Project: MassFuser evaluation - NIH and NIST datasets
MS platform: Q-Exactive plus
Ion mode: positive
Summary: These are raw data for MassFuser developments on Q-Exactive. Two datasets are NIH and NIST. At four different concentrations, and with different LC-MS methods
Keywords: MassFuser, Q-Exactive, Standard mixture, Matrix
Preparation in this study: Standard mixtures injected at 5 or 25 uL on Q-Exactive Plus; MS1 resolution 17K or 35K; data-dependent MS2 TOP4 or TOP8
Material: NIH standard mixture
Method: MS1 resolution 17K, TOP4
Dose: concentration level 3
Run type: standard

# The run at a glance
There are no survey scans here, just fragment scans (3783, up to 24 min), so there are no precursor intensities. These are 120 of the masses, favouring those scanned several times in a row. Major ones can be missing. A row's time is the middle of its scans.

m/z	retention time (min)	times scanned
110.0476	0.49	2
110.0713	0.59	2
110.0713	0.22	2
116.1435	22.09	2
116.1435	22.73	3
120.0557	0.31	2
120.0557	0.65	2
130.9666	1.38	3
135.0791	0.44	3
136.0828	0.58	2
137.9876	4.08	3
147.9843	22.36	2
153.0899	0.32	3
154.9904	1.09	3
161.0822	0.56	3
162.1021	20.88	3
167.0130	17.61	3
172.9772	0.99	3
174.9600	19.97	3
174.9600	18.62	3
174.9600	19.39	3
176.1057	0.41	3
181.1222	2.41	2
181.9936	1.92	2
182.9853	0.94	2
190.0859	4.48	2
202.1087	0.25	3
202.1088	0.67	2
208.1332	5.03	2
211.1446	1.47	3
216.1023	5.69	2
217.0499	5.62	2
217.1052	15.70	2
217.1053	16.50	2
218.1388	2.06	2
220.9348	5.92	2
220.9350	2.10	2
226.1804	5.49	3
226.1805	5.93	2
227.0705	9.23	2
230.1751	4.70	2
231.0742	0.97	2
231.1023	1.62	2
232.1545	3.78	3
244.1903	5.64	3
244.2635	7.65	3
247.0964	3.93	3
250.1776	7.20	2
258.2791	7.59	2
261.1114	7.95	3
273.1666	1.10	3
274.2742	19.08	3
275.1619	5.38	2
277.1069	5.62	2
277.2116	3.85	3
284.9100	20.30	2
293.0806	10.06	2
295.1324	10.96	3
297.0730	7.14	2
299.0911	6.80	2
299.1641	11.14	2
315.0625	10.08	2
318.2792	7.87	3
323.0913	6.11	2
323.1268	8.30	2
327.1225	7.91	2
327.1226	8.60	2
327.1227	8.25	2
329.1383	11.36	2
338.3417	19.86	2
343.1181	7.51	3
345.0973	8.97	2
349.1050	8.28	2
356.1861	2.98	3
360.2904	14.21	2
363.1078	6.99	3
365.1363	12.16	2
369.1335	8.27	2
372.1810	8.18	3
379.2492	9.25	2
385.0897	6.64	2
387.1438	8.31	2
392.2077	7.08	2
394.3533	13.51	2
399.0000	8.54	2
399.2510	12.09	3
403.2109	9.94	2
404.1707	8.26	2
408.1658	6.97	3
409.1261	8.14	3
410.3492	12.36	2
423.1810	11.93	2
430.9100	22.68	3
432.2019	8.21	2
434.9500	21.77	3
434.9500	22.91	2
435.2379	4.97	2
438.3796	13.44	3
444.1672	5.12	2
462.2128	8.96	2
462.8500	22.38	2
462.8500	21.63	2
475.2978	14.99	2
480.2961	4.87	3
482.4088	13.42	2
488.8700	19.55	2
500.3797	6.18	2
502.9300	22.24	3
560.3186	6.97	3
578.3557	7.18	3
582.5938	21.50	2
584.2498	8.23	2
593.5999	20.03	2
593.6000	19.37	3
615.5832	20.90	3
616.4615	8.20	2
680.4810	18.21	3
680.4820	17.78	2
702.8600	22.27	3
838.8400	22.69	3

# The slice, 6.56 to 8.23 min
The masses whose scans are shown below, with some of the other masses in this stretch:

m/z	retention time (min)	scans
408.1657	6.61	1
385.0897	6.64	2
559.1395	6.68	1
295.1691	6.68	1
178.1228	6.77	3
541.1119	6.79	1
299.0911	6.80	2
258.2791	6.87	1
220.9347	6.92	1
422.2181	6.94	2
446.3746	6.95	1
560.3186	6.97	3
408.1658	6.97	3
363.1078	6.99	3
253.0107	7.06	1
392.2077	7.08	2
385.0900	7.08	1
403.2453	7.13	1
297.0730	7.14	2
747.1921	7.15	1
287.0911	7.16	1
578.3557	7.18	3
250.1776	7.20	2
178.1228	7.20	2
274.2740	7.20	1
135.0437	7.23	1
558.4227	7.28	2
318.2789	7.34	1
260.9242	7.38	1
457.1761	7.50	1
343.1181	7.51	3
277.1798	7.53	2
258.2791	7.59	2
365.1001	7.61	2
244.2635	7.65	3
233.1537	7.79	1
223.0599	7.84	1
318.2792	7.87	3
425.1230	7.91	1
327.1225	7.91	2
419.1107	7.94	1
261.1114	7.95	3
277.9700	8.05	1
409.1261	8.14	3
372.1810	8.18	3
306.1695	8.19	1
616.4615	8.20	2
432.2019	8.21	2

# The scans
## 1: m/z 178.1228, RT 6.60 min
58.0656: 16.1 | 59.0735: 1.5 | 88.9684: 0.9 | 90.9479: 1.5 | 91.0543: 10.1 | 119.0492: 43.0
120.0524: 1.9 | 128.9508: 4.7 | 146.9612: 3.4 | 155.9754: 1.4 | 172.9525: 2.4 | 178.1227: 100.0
Composition C11H16NO+; not identified further. (p = 1.00).
Assigned peaks: 58.0656 C3H8N+; 91.0543 C7H7+; 119.0492 C8H7O+; 178.1227 C11H16NO+ (precursor)
Ranked candidates for C11H16NO [M]+: (3-formylphenyl)methyl-trimethylazanium, C[N+](C)(C)Cc1cccc(C=O)c1: 0.34; (2-formylphenyl)methyl-trimethylazanium, C[N+](C)(C)Cc1ccccc1C=O: 0.27; trimethyl(phenacyl)azanium, C[N+](C)(C)CC(=O)c1ccccc1: 0.16; (4-formylphenyl)methyl-trimethylazanium, C[N+](C)(C)Cc1ccc(C=O)cc1: 0.04; not listed: 0.19

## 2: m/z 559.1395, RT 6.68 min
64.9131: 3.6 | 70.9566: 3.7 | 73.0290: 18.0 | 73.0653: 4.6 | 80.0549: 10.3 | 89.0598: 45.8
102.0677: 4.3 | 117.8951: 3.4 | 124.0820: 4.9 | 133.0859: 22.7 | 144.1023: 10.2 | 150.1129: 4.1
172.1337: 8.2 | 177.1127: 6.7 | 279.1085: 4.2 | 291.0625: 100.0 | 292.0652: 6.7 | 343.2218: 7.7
Composition C32H24NaO8+; not identified further. (p = 0.94).
Assigned peaks: 73.0290 C3H5O2+; 73.0653 C4H9O+; 291.0625 C16H12NaO4+

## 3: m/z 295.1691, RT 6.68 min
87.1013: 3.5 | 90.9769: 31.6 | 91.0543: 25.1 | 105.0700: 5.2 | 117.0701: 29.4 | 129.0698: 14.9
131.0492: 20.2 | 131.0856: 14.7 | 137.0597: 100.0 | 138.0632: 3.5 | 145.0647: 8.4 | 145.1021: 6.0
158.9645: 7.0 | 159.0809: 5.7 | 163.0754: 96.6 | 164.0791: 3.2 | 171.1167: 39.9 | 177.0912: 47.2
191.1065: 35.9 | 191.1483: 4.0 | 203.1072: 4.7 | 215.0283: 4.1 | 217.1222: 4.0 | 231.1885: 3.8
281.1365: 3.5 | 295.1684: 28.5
Composition C20H23O2+; not identified further. (p = 1.00). Class: Diarylheptanoids.
Assigned peaks: 91.0543 C7H7+; 105.0700 C8H9+; 117.0701 C9H9+; 129.0698 C10H9+; 131.0492 C9H7O+; 131.0856 C10H11+; 137.0597 C8H9O2+; 145.0647 C10H9O+; 145.1021 C11H13+; 159.0809 C11H11O+; 163.0754 C10H11O2+; 171.1167 C13H15+; 177.0912 C11H13O2+; 191.1065 C12H15O2+; 203.1072 C13H15O2+; 217.1222 C14H17O2+; 295.1684 C20H23O2+ (precursor)
Ranked candidates: COc1cc(CCC(O)CC=CCc2ccccc2)ccc1O as [M+H-H2O]+ (in silico): 0.13; 1-(4-hydroxy-3-methoxyphenyl)-7-phenylheptane-3,5-diol, COc1cc(CCC(O)CC(O)CCc2ccccc2)ccc1O as [M+H-2H2O]+: 0.06; not listed: 0.81

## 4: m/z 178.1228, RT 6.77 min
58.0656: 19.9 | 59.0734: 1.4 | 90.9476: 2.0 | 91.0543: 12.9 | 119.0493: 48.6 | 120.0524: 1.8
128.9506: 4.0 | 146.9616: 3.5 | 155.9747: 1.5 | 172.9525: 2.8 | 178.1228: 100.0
Composition C11H16NO+; not identified further. (p = 1.00).
Assigned peaks: 58.0656 C3H8N+; 91.0543 C7H7+; 119.0493 C8H7O+; 178.1228 C11H16NO+ (precursor)
Ranked candidates for C11H16NO [M]+: (3-formylphenyl)methyl-trimethylazanium, C[N+](C)(C)Cc1cccc(C=O)c1: 0.34; (2-formylphenyl)methyl-trimethylazanium, C[N+](C)(C)Cc1ccccc1C=O: 0.27; trimethyl(phenacyl)azanium, C[N+](C)(C)CC(=O)c1ccccc1: 0.16; (4-formylphenyl)methyl-trimethylazanium, C[N+](C)(C)Cc1ccc(C=O)cc1: 0.04; not listed: 0.19

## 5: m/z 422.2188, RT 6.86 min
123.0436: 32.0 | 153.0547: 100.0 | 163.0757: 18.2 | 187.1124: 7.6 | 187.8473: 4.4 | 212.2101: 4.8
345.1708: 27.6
Putatively [1-(3,4-dihydroxy-5-methoxyphenyl)-7-(3,4-dihydroxyphenyl)heptan-3-yl] acetate (C22H28O7, [M+NH4]+): c1c(CCC(CCCCc2ccc(O)c(O)c2)OC(C)=O)cc(OC)c(O)c1O. Class: Phenylpropanoids and polyketides > Diarylheptanoids.
Assigned peaks: 123.0436 C7H7O2+ from *Cc1ccc(O)c(O)c1; 153.0547 C8H9O3+ from *Cc1cc(O)c(O)c(OC)c1; 163.0757 C10H11O2+; 187.1124 C13H15O+; 345.1708 C20H25O5+ from *C(CCCCc1ccc(O)c(O)c1)CCc1cc(O)c(O)c(OC)c1

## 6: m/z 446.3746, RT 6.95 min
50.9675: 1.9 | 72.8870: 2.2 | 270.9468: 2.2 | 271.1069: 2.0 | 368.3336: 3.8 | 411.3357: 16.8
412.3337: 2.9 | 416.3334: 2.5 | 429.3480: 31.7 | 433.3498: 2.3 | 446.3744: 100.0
Composition C27H48N3O2+; not identified further. (p = 0.99).
Assigned peaks: 368.3336 C26H42N+; 411.3357 C27H43N2O+; 412.3337 C26H42N3O+; 429.3480 C27H45N2O2+; 446.3744 C27H48N3O2+ (precursor)

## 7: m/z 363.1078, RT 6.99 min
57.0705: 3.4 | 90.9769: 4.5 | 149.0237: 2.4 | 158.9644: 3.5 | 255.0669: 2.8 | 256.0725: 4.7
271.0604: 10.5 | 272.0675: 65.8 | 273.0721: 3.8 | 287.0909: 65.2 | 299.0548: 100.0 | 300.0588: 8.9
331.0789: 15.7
methyl asterrate, C18H18O8, [M+H]+, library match (level 2). SMILES COC(=O)c1cc(O)cc(OC)c1Oc1cc(C)cc(O)c1C(=O)OC. Belongs to Benzene and substituted derivatives.
Assigned peaks: 271.0604 C15H11O5+; 272.0675 C15H12O5+•; 287.0909 C16H15O5+; 299.0548 C16H11O6+

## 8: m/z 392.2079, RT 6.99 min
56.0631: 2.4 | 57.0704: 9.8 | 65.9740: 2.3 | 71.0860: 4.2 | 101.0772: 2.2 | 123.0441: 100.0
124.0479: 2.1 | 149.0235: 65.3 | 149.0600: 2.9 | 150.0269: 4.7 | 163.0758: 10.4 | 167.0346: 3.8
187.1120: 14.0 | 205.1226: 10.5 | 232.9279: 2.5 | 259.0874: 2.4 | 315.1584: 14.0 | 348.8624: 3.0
Tentative: 1,7-bis(3,4-dihydroxyphenyl)heptan-3-yl acetate (C21H26O6, [M+NH4]+), CC(=O)OC(CCCCc1ccc(O)c(O)c1)CCc1ccc(O)c(O)c1, or a close isomer. Compound class: Phenylpropanoids and polyketides > Diarylheptanoids.
Assigned peaks: 123.0441 C7H7O2+; 149.0600 C9H9O2+; 163.0758 C10H11O2+; 187.1120 C13H15O+; 205.1226 C13H17O2+; 315.1584 C19H23O4+

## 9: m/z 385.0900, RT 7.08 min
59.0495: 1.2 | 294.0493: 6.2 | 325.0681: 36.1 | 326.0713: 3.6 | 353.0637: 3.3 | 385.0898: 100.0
C18H18O8, seen as [M+Na]+. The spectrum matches methyl asterrate, C(=O)(OC)c1cc(O)cc(OC)c1Oc1cc(C)cc(O)c1C(=O)OC (MSI level 2). Compound class: Benzenoids / Benzene and substituted derivatives.
Assigned peaks: 294.0493 C15H11NaO5+•; 325.0681 C16H14NaO6+; 353.0637 C17H14NaO7+; 385.0898 C18H18NaO8+ (precursor)

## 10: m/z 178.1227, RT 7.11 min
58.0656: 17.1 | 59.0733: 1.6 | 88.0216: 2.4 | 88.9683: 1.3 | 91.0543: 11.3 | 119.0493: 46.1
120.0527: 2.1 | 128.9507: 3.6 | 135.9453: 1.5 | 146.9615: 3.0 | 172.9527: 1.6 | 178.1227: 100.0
Composition C11H16NO+; not identified further. (p = 1.00).
Assigned peaks: 58.0656 C3H8N+; 91.0543 C7H7+; 119.0493 C8H7O+; 178.1227 C11H16NO+ (precursor)
Ranked candidates for C11H16NO [M]+: (3-formylphenyl)methyl-trimethylazanium, C[N+](C)(C)Cc1cccc(C=O)c1: 0.34; (2-formylphenyl)methyl-trimethylazanium, C[N+](C)(C)Cc1ccccc1C=O: 0.27; trimethyl(phenacyl)azanium, C[N+](C)(C)CC(=O)c1ccccc1: 0.16; (4-formylphenyl)methyl-trimethylazanium, C[N+](C)(C)Cc1ccc(C=O)cc1: 0.04; not listed: 0.19

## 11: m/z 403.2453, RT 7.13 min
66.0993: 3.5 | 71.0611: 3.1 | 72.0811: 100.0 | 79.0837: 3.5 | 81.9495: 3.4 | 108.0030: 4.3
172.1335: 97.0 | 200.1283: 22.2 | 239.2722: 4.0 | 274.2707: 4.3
Likely formula C19H34N2O7 ([M+H]+, ion C19H35N2O7+). (p = 0.94).
Assigned peaks: 72.0811 C4H10N+; 172.1335 C9H18NO2+; 200.1283 C10H18NO3+; 239.2722 C17H35+

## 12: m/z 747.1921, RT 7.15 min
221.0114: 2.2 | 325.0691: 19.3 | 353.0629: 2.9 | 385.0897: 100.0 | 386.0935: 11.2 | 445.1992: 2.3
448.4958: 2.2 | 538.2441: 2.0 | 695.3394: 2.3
Elutes with scan 9, and the two masses fit one molecule, C18H18O8, as [M+Na]+ there and [2M+Na]+ here. The ion is then C36H36NaO16+.
Assigned peaks: 325.0691 C16H14NaO6+; 385.0897 C18H18NaO8+

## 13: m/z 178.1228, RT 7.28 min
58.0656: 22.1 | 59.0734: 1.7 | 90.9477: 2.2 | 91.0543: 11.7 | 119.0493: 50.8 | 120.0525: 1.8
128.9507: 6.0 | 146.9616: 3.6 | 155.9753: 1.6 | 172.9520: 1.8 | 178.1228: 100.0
Composition C11H16NO+; not identified further. (p = 1.00).
Assigned peaks: 58.0656 C3H8N+; 91.0543 C7H7+; 119.0493 C8H7O+; 178.1228 C11H16NO+ (precursor)
Ranked candidates for C11H16NO [M]+: (3-formylphenyl)methyl-trimethylazanium, C[N+](C)(C)Cc1cccc(C=O)c1: 0.18; (2-formylphenyl)methyl-trimethylazanium, C[N+](C)(C)Cc1ccccc1C=O: 0.18; trimethyl(phenacyl)azanium, C[N+](C)(C)CC(=O)c1ccccc1: 0.16; (4-formylphenyl)methyl-trimethylazanium, C[N+](C)(C)Cc1ccc(C=O)cc1: 0.04; not listed: 0.44

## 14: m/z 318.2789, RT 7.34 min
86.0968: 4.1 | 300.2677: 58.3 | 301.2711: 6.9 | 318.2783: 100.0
Composition C21H36NO+; not identified further. (p = 0.99).
Assigned peaks: 86.0968 C5H12N+; 300.2677 C21H34N+; 318.2783 C21H36NO+ (precursor)

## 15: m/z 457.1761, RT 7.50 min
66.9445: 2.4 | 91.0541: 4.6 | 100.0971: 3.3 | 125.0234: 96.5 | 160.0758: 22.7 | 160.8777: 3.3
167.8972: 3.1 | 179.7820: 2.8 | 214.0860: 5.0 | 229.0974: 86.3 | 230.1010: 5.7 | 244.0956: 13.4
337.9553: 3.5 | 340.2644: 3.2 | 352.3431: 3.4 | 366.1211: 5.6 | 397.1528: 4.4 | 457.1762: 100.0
Likely formula C27H24N2O5 ([M+H]+, ion C27H25N2O5+). (p = 0.93).
Assigned peaks: 91.0541 C7H7+; 125.0234 C6H5O3+; 160.0758 C10H10NO+; 214.0860 C13H12NO2+; 229.0974 C13H13N2O2+; 397.1528 C25H21N2O3+; 457.1762 C27H25N2O5+ (precursor)
Ranked candidates for C27H24N2O5 [M+H]+: Aspernigrin B, COc1cc(C(Cc2ccccc2)n2cc(C(N)=O)c(=O)cc2Cc2ccccc2)oc(=O)c1: 0.70; not listed: 0.30

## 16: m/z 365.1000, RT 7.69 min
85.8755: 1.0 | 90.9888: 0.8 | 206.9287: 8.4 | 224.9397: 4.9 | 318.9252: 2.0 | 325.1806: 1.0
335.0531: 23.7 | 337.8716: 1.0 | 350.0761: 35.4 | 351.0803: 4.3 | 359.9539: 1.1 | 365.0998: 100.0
Likely formula C19H18O6 ([M+Na]+, ion C19H18NaO6+). (p = 0.96).
Assigned peaks: 335.0531 C17H12NaO6+; 350.0761 C18H15NaO6+•; 365.0998 C19H18NaO6+ (precursor)
Ranked candidates for C19H18O6 [M+Na]+: zapotin, COc1cccc(OC)c1-c1cc(=O)c2c(OC)c(OC)ccc2o1: 0.28; Scutellarein tetramethyl ether, COc1ccc(-c2cc(=O)c3c(OC)c(OC)c(OC)cc3o2)cc1: 0.04; 6-Demethoxytangeretin, COc1ccc(-c2cc(=O)c3c(OC)cc(OC)c(OC)c3o2)cc1: 0.03; COc1ccc(-c2coc3c(OC)c(OC)cc(OC)c3c2=O)cc1: 0.03; not listed: 0.62

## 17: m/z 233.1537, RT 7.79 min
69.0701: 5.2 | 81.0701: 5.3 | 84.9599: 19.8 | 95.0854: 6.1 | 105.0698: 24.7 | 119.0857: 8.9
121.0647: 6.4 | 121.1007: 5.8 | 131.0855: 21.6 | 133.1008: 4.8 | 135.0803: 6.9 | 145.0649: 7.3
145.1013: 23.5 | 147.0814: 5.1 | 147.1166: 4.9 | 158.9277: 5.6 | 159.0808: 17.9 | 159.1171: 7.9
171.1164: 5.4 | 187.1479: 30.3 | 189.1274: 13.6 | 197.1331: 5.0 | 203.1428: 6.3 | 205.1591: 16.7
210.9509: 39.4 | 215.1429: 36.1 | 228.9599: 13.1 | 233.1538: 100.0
Composition C15H21O2+; not identified further. (p = 1.00).
Assigned peaks: 69.0701 C5H9+; 81.0701 C6H9+; 95.0854 C7H11+; 105.0698 C8H9+; 119.0857 C9H11+; 121.0647 C8H9O+; 121.1007 C9H13+; 131.0855 C10H11+; 133.1008 C10H13+; 135.0803 C9H11O+; 145.0649 C10H9O+; 145.1013 C11H13+; 147.0814 C10H11O+; 147.1166 C11H15+; 159.0808 C11H11O+; 159.1171 C12H15+; 171.1164 C13H15+; 187.1479 C14H19+; 189.1274 C13H17O+; 197.1331 C15H17+; 203.1428 C14H19O+; 205.1591 C14H21O+; 215.1429 C15H19O+; 233.1538 C15H21O2+ (precursor)

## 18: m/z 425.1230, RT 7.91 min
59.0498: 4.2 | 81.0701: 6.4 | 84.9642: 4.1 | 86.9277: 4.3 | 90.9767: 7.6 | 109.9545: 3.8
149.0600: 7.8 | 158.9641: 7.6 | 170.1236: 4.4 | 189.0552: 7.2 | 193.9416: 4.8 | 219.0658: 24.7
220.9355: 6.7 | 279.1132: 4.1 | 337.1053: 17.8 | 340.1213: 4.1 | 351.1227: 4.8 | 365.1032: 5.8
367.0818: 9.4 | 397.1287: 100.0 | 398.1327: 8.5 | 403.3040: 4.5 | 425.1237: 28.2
Composition C23H21O8+; not identified further. (p = 1.00). Class: Isoflavonoids.
Assigned peaks: 59.0498 C3H7O+; 81.0701 C6H9+; 149.0600 C9H9O2+; 189.0552 C11H9O3+; 219.0658 C12H11O4+; 351.1227 C21H19O5+; 365.1032 C21H17O6+; 367.0818 C20H15O7+; 397.1287 C22H21O7+; 425.1237 C23H21O8+ (precursor)
Ranked candidates for C23H22O9 [M+H-H2O]+: Villol, C=C(C)C1Cc2c(cc(O)c3c2OC2C(O)Oc4cc(OC)c(OC)cc4C2(O)C3=O)O1: 0.21; not listed: 0.79

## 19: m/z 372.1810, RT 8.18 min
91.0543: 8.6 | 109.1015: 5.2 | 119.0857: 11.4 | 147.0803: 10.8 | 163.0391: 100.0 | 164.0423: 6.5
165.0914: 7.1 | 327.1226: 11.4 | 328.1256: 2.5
Composition C21H26NO5+; not identified further. (p = 0.98). Class: Coumarins and derivatives.
Assigned peaks: 91.0543 C7H7+; 109.1015 C8H13+; 119.0857 C9H11+; 147.0803 C10H11O+; 163.0391 C9H7O3+; 165.0914 C10H13O2+; 327.1226 C19H19O5+

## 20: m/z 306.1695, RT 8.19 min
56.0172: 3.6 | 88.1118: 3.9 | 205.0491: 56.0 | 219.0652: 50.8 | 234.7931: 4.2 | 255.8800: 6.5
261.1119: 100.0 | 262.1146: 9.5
Composition C17H24NO4+; not identified further. (p = 0.98).
Assigned peaks: 205.0491 C11H9O4+; 219.0652 C12H11O4+; 261.1119 C15H17O4+

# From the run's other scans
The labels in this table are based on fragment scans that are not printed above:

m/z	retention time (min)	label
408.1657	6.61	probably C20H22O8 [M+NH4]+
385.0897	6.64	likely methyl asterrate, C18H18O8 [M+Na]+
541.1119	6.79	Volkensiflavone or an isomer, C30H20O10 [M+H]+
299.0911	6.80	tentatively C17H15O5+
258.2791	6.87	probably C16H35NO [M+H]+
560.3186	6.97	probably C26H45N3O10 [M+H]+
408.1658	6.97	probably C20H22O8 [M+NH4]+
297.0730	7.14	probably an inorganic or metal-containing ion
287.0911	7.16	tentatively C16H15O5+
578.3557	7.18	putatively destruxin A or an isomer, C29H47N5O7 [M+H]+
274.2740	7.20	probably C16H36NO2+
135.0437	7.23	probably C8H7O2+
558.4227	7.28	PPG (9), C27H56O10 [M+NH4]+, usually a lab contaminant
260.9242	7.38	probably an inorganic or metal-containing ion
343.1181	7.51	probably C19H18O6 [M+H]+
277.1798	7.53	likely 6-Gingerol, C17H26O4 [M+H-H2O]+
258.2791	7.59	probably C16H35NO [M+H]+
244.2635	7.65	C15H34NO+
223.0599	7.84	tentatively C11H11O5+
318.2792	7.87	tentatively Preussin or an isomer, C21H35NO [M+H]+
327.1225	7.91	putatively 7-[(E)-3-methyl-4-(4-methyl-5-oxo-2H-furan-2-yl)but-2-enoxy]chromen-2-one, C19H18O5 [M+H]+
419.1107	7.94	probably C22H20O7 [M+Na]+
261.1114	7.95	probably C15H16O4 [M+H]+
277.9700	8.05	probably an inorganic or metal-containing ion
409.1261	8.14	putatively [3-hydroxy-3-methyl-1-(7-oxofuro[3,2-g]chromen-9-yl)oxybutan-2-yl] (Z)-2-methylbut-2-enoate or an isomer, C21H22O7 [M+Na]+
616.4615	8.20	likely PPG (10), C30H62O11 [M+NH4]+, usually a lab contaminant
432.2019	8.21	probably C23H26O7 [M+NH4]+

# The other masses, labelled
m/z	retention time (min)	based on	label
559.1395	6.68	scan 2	C32H24NaO8+
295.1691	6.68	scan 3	C20H23O2+
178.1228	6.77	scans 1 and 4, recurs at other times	C11H16NO+ (perhaps background, or a peak's tail)
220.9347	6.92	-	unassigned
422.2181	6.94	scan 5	putatively [1-(3,4-dihydroxy-5-methoxyphenyl)-7-(3,4-dihydroxyphenyl)heptan-3-yl] acetate, C22H28O7 [M+NH4]+
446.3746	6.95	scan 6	C27H48N3O2+
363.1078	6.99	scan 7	putatively methyl asterrate, C18H18O8 [M+H]+
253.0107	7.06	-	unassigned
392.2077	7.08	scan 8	tentatively 1,7-bis(3,4-dihydroxyphenyl)heptan-3-yl acetate or an isomer, C21H26O6 [M+NH4]+
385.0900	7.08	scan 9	putatively methyl asterrate, C18H18O8 [M+Na]+
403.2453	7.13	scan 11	probably C19H34N2O7 [M+H]+
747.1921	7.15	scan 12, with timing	probably [2M+Na]+ of the molecule that gives 385.0900 (putatively methyl asterrate)
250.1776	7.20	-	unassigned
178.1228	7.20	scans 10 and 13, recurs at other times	C11H16NO+ (perhaps background, or a peak's tail)
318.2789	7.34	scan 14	C21H36NO+
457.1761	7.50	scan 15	probably C27H24N2O5 [M+H]+
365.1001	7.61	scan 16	probably C19H18O6 [M+Na]+
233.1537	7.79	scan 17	C15H21O2+
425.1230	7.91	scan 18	C23H21O8+
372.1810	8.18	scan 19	C21H26NO5+
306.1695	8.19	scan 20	C17H24NO4+

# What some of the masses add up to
- At 7.08 min, 2 masses probably come from one molecule, putatively methyl asterrate (C18H18O8): 385.0900 [M+Na]+ and 747.1921 [2M+Na]+.